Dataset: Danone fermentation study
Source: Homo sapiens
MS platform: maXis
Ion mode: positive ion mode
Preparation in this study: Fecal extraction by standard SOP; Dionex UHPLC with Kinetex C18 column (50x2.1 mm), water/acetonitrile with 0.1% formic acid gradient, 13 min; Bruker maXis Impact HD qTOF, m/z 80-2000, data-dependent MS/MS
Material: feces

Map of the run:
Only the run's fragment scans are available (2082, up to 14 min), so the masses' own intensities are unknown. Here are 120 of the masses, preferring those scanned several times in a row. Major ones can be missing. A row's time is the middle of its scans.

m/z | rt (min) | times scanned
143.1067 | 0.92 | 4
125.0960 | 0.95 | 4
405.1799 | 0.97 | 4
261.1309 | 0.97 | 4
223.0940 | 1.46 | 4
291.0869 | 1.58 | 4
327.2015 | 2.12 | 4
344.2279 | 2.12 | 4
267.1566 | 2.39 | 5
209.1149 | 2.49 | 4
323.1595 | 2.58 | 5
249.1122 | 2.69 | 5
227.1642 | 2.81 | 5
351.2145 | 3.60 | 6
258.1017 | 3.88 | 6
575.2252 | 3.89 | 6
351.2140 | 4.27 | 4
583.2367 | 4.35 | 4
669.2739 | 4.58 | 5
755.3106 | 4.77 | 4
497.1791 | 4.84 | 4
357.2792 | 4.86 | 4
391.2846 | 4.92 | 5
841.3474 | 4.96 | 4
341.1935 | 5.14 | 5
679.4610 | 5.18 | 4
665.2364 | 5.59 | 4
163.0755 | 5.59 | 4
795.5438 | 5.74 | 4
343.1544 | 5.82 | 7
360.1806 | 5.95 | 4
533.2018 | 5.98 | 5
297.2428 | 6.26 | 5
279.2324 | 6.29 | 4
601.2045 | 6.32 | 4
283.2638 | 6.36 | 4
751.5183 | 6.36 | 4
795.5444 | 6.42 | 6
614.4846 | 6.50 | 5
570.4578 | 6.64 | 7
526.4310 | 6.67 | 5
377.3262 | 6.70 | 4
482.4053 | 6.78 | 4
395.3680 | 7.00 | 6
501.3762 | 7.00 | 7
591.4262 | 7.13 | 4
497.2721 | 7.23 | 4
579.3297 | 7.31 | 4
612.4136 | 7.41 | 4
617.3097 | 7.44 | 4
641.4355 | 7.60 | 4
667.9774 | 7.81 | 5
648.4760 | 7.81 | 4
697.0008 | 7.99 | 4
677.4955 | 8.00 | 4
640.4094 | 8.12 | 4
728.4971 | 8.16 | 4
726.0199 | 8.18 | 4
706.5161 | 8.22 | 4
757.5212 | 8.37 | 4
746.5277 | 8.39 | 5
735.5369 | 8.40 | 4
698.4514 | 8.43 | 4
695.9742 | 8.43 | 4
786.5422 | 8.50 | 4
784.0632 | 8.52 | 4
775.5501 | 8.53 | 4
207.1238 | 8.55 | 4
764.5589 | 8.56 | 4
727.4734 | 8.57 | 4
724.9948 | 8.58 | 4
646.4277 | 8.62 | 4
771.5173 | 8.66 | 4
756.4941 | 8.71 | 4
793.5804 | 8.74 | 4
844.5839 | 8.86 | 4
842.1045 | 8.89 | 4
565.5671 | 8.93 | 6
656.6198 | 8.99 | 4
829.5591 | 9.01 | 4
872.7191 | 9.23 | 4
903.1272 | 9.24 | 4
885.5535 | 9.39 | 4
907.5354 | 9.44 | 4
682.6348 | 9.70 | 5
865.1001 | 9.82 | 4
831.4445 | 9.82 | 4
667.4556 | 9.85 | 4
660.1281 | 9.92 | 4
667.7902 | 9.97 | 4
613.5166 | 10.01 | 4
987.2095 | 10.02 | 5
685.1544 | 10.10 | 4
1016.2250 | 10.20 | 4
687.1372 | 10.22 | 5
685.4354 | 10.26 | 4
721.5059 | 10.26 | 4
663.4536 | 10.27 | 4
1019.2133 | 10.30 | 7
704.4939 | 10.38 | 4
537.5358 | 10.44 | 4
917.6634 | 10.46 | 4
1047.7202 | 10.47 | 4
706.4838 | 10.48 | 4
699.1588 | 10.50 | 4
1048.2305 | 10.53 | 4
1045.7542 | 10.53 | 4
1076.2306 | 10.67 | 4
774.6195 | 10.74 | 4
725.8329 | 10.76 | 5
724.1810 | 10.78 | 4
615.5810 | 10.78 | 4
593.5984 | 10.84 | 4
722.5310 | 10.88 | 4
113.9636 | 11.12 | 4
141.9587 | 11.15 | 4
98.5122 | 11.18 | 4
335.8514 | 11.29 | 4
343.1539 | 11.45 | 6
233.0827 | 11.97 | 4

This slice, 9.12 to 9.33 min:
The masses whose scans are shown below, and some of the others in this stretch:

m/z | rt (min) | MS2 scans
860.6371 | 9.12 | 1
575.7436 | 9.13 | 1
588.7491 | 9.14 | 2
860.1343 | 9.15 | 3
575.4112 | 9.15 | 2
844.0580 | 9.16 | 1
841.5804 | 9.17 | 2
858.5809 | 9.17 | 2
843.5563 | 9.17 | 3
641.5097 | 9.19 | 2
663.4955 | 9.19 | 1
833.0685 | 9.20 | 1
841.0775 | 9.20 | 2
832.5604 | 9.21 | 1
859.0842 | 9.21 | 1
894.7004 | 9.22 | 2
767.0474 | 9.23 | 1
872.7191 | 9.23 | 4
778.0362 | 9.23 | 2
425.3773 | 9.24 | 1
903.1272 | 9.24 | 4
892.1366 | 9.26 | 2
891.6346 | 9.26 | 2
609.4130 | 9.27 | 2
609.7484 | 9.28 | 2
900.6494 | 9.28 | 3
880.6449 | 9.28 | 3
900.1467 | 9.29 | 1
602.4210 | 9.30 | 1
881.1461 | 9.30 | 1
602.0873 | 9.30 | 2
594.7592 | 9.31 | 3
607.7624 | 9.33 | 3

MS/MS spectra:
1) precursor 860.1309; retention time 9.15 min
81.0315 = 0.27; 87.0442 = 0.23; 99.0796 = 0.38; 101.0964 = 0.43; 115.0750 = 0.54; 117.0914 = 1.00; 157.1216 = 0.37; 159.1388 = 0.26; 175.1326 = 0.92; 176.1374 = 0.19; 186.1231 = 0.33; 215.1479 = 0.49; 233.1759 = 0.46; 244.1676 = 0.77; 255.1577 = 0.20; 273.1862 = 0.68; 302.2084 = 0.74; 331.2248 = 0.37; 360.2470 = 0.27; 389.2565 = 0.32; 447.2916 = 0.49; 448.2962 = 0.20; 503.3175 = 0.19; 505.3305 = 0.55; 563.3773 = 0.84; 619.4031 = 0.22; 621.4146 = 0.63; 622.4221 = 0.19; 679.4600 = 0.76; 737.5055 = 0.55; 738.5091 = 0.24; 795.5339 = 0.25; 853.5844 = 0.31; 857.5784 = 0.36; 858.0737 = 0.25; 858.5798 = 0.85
Fragments with one fitting formula: 117.0914 C6H13O2+, 101.0964 C6H13O+, 87.0442 C4H7O2+.

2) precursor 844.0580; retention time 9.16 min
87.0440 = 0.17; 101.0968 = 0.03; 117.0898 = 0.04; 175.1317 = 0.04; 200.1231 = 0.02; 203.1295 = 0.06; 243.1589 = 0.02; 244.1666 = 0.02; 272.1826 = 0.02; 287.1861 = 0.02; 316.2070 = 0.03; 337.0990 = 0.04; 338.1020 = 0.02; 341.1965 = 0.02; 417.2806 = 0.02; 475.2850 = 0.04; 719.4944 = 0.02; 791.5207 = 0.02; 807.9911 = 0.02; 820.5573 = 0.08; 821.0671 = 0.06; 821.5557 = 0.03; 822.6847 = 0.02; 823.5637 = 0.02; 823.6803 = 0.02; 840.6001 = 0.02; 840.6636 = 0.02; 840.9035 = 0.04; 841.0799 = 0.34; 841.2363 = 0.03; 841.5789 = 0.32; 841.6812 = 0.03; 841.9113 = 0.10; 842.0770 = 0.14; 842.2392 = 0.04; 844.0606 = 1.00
Fragments with one fitting formula: 101.0968 C6H13O+, 87.0440 C4H7O2+.

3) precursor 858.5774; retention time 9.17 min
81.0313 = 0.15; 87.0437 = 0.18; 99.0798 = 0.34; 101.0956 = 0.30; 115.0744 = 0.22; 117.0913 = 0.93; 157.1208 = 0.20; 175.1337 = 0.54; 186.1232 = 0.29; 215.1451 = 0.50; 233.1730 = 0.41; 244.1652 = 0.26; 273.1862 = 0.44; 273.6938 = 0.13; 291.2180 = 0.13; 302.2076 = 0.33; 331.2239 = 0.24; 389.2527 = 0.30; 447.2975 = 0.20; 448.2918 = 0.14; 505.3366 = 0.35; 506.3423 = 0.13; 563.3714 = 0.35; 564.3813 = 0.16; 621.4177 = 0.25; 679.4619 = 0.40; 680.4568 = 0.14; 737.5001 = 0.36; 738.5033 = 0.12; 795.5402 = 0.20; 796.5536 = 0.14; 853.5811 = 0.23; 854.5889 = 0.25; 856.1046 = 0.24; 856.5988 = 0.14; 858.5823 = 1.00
Fragments with one fitting formula: 117.0913 C6H13O2+, 87.0437 C4H7O2+.

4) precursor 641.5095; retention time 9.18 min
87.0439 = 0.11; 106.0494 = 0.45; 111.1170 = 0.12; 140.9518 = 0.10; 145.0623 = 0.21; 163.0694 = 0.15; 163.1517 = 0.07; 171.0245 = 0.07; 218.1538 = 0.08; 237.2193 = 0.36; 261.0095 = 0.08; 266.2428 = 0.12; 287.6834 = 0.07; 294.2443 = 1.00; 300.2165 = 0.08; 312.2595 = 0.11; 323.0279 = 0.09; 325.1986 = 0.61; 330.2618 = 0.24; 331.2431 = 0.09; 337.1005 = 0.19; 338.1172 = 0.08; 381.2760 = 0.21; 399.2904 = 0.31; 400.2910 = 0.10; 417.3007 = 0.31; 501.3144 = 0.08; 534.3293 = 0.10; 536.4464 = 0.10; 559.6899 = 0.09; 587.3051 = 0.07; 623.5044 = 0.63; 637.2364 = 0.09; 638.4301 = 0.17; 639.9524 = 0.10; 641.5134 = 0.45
Composition C36H69N2O7+; not identified further.

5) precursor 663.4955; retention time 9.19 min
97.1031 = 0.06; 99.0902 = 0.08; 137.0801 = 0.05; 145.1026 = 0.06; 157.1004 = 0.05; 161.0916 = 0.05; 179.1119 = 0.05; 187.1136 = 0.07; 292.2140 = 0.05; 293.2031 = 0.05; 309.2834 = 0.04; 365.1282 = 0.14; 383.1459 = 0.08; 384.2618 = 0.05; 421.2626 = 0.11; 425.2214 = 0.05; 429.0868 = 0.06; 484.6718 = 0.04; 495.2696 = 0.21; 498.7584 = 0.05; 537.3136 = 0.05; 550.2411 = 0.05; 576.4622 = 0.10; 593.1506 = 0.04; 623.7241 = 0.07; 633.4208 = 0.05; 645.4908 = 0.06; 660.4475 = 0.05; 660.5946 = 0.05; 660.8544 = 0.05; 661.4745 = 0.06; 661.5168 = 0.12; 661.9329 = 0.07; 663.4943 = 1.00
Tentative composition C36H68N2NaO7+. A better scan would help confirm this.

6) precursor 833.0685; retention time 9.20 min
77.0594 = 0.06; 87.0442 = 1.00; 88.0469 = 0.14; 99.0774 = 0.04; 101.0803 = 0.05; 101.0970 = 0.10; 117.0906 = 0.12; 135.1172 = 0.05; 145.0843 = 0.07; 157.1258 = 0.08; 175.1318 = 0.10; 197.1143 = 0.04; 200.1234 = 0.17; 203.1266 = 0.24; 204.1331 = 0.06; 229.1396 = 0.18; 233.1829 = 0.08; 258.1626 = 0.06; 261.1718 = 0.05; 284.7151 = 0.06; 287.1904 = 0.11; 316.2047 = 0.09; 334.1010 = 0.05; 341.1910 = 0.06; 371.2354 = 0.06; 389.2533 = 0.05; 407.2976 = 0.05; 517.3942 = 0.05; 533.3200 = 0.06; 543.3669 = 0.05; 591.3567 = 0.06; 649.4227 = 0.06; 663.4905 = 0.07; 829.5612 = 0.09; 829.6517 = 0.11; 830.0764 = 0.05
Fragments with one fitting formula: 87.0442 C4H7O2+, 77.0594 C3H9O2+.

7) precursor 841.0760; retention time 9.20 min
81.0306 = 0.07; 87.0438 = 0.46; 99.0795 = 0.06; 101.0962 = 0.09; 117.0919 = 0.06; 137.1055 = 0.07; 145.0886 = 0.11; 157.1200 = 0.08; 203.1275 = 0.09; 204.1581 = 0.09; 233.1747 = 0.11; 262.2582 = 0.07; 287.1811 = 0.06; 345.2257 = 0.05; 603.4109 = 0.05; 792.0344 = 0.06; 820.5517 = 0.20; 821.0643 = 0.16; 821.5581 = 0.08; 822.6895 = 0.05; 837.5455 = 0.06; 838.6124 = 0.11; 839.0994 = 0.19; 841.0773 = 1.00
Fragments with one fitting formula: 101.0962 C6H13O+, 87.0438 C4H7O2+.

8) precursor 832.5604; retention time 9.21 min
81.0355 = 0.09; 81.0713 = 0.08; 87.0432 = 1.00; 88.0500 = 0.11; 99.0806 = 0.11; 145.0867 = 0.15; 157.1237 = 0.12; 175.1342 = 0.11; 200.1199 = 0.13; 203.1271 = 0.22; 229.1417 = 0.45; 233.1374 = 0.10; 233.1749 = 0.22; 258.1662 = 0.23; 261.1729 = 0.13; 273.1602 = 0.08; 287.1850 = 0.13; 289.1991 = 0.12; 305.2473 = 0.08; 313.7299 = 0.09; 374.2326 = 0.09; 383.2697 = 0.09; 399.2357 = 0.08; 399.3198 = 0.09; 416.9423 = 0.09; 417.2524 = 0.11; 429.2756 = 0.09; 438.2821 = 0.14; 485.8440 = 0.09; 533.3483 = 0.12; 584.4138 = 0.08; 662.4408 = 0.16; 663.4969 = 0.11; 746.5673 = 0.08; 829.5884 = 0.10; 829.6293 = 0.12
Fragments with one fitting formula: 145.0867 C7H13O3+, 99.0806 C6H11O+, 87.0432 C4H7O2+.

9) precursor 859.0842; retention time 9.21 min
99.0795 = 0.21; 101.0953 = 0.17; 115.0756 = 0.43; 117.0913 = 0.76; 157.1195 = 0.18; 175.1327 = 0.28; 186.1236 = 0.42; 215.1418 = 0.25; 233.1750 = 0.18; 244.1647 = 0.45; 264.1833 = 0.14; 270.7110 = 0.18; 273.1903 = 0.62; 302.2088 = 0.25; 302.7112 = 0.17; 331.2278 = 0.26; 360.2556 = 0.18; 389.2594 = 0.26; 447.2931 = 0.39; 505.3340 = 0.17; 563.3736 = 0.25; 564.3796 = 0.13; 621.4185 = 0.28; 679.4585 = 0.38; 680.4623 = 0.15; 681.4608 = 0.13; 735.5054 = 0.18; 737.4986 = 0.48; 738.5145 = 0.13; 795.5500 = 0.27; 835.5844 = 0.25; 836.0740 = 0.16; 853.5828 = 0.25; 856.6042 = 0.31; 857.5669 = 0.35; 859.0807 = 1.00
Fragments with one fitting formula: 117.0913 C6H13O2+, 115.0756 C6H11O2+.

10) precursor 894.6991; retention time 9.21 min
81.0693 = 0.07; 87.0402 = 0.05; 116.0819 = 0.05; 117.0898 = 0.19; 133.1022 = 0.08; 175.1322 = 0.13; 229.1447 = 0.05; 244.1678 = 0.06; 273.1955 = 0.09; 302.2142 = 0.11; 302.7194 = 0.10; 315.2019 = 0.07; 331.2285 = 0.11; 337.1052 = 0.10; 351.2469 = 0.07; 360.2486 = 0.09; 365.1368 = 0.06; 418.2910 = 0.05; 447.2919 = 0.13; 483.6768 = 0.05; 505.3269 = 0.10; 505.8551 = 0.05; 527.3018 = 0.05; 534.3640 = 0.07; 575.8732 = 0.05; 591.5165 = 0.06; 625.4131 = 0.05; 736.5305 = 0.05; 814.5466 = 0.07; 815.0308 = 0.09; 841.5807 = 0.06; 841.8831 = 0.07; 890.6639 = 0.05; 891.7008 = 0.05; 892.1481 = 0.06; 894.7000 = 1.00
Composition C50H97NNaO10+; not identified further. Another ion of the same compound would help confirm this.

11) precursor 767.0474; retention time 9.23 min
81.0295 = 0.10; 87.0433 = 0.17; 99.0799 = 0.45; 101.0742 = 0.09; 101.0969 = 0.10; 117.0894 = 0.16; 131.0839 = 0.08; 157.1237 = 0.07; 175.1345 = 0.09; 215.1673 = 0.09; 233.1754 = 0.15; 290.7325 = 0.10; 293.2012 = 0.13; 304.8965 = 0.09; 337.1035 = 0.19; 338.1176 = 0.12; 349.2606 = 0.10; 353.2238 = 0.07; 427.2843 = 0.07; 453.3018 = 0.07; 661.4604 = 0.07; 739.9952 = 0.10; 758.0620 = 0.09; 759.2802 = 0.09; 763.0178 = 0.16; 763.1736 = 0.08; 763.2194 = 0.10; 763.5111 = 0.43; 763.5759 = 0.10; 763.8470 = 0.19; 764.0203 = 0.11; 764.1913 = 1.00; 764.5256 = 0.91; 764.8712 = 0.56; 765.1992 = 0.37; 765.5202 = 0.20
Fragments with one fitting formula: 101.0969 C6H13O+, 87.0433 C4H7O2+.

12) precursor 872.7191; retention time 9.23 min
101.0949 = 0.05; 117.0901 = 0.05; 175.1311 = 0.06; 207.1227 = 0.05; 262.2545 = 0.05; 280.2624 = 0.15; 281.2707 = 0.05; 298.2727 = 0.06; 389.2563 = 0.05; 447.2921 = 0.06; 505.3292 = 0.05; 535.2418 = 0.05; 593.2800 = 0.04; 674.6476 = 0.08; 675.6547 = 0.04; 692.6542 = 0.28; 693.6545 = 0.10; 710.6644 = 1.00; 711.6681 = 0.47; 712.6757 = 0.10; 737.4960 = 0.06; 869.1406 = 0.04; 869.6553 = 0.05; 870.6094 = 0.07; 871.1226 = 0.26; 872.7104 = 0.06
Likely formula C50H97NO10 ([M+H]+, ion C50H98NO10+). (p = 0.94). Likely class: Sphingolipids.
Assigned peaks: m/z 117.0901 C6H13O2+; m/z 207.1227 C9H19O5+; m/z 280.2624 C18H34NO+; m/z 298.2727 C18H36NO2+; m/z 674.6476 C44H84NO3+; m/z 692.6542 C44H86NO4+; m/z 693.6545 C48H85O2+; m/z 710.6644 C44H88NO5+; m/z 712.6757 C48H88O3+•; m/z 872.7104 precursor

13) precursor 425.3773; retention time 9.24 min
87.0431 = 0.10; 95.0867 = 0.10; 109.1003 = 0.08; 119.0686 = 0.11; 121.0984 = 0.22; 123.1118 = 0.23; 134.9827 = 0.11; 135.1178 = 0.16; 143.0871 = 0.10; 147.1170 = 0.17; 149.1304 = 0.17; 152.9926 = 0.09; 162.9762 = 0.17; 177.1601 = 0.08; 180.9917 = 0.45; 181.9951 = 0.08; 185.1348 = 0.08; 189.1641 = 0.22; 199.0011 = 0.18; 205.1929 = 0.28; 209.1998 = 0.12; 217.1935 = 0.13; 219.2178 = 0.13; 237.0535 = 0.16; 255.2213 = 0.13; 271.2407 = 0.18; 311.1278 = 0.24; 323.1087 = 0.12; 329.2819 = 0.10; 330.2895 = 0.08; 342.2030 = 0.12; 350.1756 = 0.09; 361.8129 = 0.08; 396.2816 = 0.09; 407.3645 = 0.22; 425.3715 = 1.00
Fragments with one fitting formula: 147.1170 C11H15+, 109.1003 C8H13+, 87.0431 C4H7O2+.

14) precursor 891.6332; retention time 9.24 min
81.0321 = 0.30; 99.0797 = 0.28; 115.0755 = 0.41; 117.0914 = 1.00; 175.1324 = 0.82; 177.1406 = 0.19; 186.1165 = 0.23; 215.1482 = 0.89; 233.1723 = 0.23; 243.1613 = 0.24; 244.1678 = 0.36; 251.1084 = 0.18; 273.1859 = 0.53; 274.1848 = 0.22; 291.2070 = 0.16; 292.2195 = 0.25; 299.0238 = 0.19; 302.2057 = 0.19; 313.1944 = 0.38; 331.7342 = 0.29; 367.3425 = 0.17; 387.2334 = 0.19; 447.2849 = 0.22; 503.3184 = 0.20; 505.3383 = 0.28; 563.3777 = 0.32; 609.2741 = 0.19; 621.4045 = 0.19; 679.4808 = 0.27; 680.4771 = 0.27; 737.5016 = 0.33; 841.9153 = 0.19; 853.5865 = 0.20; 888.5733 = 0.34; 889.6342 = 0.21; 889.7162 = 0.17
Fragments with one fitting formula: 117.0914 C6H13O2+, 115.0755 C6H11O2+.

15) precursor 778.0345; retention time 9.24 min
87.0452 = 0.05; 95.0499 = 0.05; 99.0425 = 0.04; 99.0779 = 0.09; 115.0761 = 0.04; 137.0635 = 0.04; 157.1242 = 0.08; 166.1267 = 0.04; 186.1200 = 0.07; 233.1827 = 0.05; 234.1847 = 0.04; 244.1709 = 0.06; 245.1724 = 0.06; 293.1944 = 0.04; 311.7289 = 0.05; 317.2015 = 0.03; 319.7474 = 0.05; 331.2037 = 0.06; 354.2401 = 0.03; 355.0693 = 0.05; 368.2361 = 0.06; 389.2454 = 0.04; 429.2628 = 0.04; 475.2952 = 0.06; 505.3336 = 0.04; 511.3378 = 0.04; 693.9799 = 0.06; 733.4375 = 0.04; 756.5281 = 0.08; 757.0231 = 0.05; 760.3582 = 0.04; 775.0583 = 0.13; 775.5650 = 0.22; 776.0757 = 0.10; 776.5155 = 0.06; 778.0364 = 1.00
Fragments with one fitting formula: 115.0761 C6H11O2+, 95.0499 C6H7O+.

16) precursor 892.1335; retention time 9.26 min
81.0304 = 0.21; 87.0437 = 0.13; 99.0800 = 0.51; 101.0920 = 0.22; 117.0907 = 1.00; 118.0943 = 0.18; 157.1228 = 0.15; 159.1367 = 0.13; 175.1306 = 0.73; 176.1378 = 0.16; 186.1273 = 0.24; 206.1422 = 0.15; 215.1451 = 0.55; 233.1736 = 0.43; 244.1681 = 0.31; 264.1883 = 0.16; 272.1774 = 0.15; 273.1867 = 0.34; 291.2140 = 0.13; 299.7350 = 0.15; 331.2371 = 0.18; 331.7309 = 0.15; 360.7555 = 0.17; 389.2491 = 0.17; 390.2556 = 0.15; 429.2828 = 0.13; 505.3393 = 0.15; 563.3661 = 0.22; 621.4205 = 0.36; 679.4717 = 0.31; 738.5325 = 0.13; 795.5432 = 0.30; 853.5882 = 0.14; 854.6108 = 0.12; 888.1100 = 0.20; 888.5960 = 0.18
Fragments with one fitting formula: 157.1228 C9H17O2+, 87.0437 C4H7O2+.

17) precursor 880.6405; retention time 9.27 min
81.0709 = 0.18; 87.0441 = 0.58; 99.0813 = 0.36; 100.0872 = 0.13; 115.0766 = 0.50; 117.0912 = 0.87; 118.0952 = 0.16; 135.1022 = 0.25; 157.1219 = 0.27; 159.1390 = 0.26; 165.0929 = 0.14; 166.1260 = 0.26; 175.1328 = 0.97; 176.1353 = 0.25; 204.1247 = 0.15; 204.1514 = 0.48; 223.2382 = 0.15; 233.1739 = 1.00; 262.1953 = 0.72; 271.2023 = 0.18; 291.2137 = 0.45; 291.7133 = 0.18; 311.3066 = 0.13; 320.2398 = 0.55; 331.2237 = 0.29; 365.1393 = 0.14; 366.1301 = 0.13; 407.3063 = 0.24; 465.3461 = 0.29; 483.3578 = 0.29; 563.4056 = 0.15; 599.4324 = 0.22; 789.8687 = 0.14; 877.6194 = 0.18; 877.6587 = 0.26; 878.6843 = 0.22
Fragments with one fitting formula: 135.1022 C6H15O3+, 117.0912 C6H13O2+, 87.0441 C4H7O2+.

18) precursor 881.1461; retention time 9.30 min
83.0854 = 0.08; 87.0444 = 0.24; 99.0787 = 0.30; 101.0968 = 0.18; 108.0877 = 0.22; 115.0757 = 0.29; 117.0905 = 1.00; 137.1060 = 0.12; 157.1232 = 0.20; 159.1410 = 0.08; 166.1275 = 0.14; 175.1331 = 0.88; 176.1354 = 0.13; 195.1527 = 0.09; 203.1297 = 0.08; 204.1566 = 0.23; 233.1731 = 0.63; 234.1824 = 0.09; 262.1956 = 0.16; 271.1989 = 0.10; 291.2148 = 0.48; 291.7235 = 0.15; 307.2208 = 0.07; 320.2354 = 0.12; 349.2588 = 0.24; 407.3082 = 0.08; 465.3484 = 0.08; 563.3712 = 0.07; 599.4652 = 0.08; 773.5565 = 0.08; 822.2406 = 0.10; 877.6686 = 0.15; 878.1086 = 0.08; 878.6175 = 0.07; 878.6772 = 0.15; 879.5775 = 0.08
Fragments with one fitting formula: 115.0757 C6H11O2+, 101.0968 C6H13O+, 87.0444 C4H7O2+, 83.0854 C6H11+.

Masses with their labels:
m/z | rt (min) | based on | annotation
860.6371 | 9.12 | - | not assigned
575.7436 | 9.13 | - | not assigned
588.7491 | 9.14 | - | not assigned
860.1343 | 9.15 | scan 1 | not assigned
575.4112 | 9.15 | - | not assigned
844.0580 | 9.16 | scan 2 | not assigned
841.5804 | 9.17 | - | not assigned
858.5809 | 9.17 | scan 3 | not assigned
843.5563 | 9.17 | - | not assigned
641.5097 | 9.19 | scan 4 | probably C36H69N2O7+
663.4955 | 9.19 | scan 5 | tentatively C36H68N2NaO7+
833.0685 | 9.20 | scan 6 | not assigned
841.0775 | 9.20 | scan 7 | not assigned
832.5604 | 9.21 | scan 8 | not assigned
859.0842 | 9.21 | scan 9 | not assigned
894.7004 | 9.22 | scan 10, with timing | probably [M+Na]+ of the molecule that gives 872.7191 (C50H97NO10)
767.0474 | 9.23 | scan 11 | not assigned
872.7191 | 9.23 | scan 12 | probably C50H97NO10 [M+H]+
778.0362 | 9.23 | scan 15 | not assigned
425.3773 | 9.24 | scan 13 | not assigned
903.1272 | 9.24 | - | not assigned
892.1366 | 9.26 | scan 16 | not assigned
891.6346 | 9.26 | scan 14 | not assigned
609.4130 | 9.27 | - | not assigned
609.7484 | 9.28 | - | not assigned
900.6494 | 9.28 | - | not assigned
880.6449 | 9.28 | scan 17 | not assigned
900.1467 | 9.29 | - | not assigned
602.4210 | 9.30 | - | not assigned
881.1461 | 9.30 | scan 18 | not assigned
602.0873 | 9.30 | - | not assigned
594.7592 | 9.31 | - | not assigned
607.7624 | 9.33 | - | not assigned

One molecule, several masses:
- At 9.23 min, 2 masses probably come from one molecule, C50H97NO10: 872.7191 [M+H]+ and 894.7004 [M+Na]+.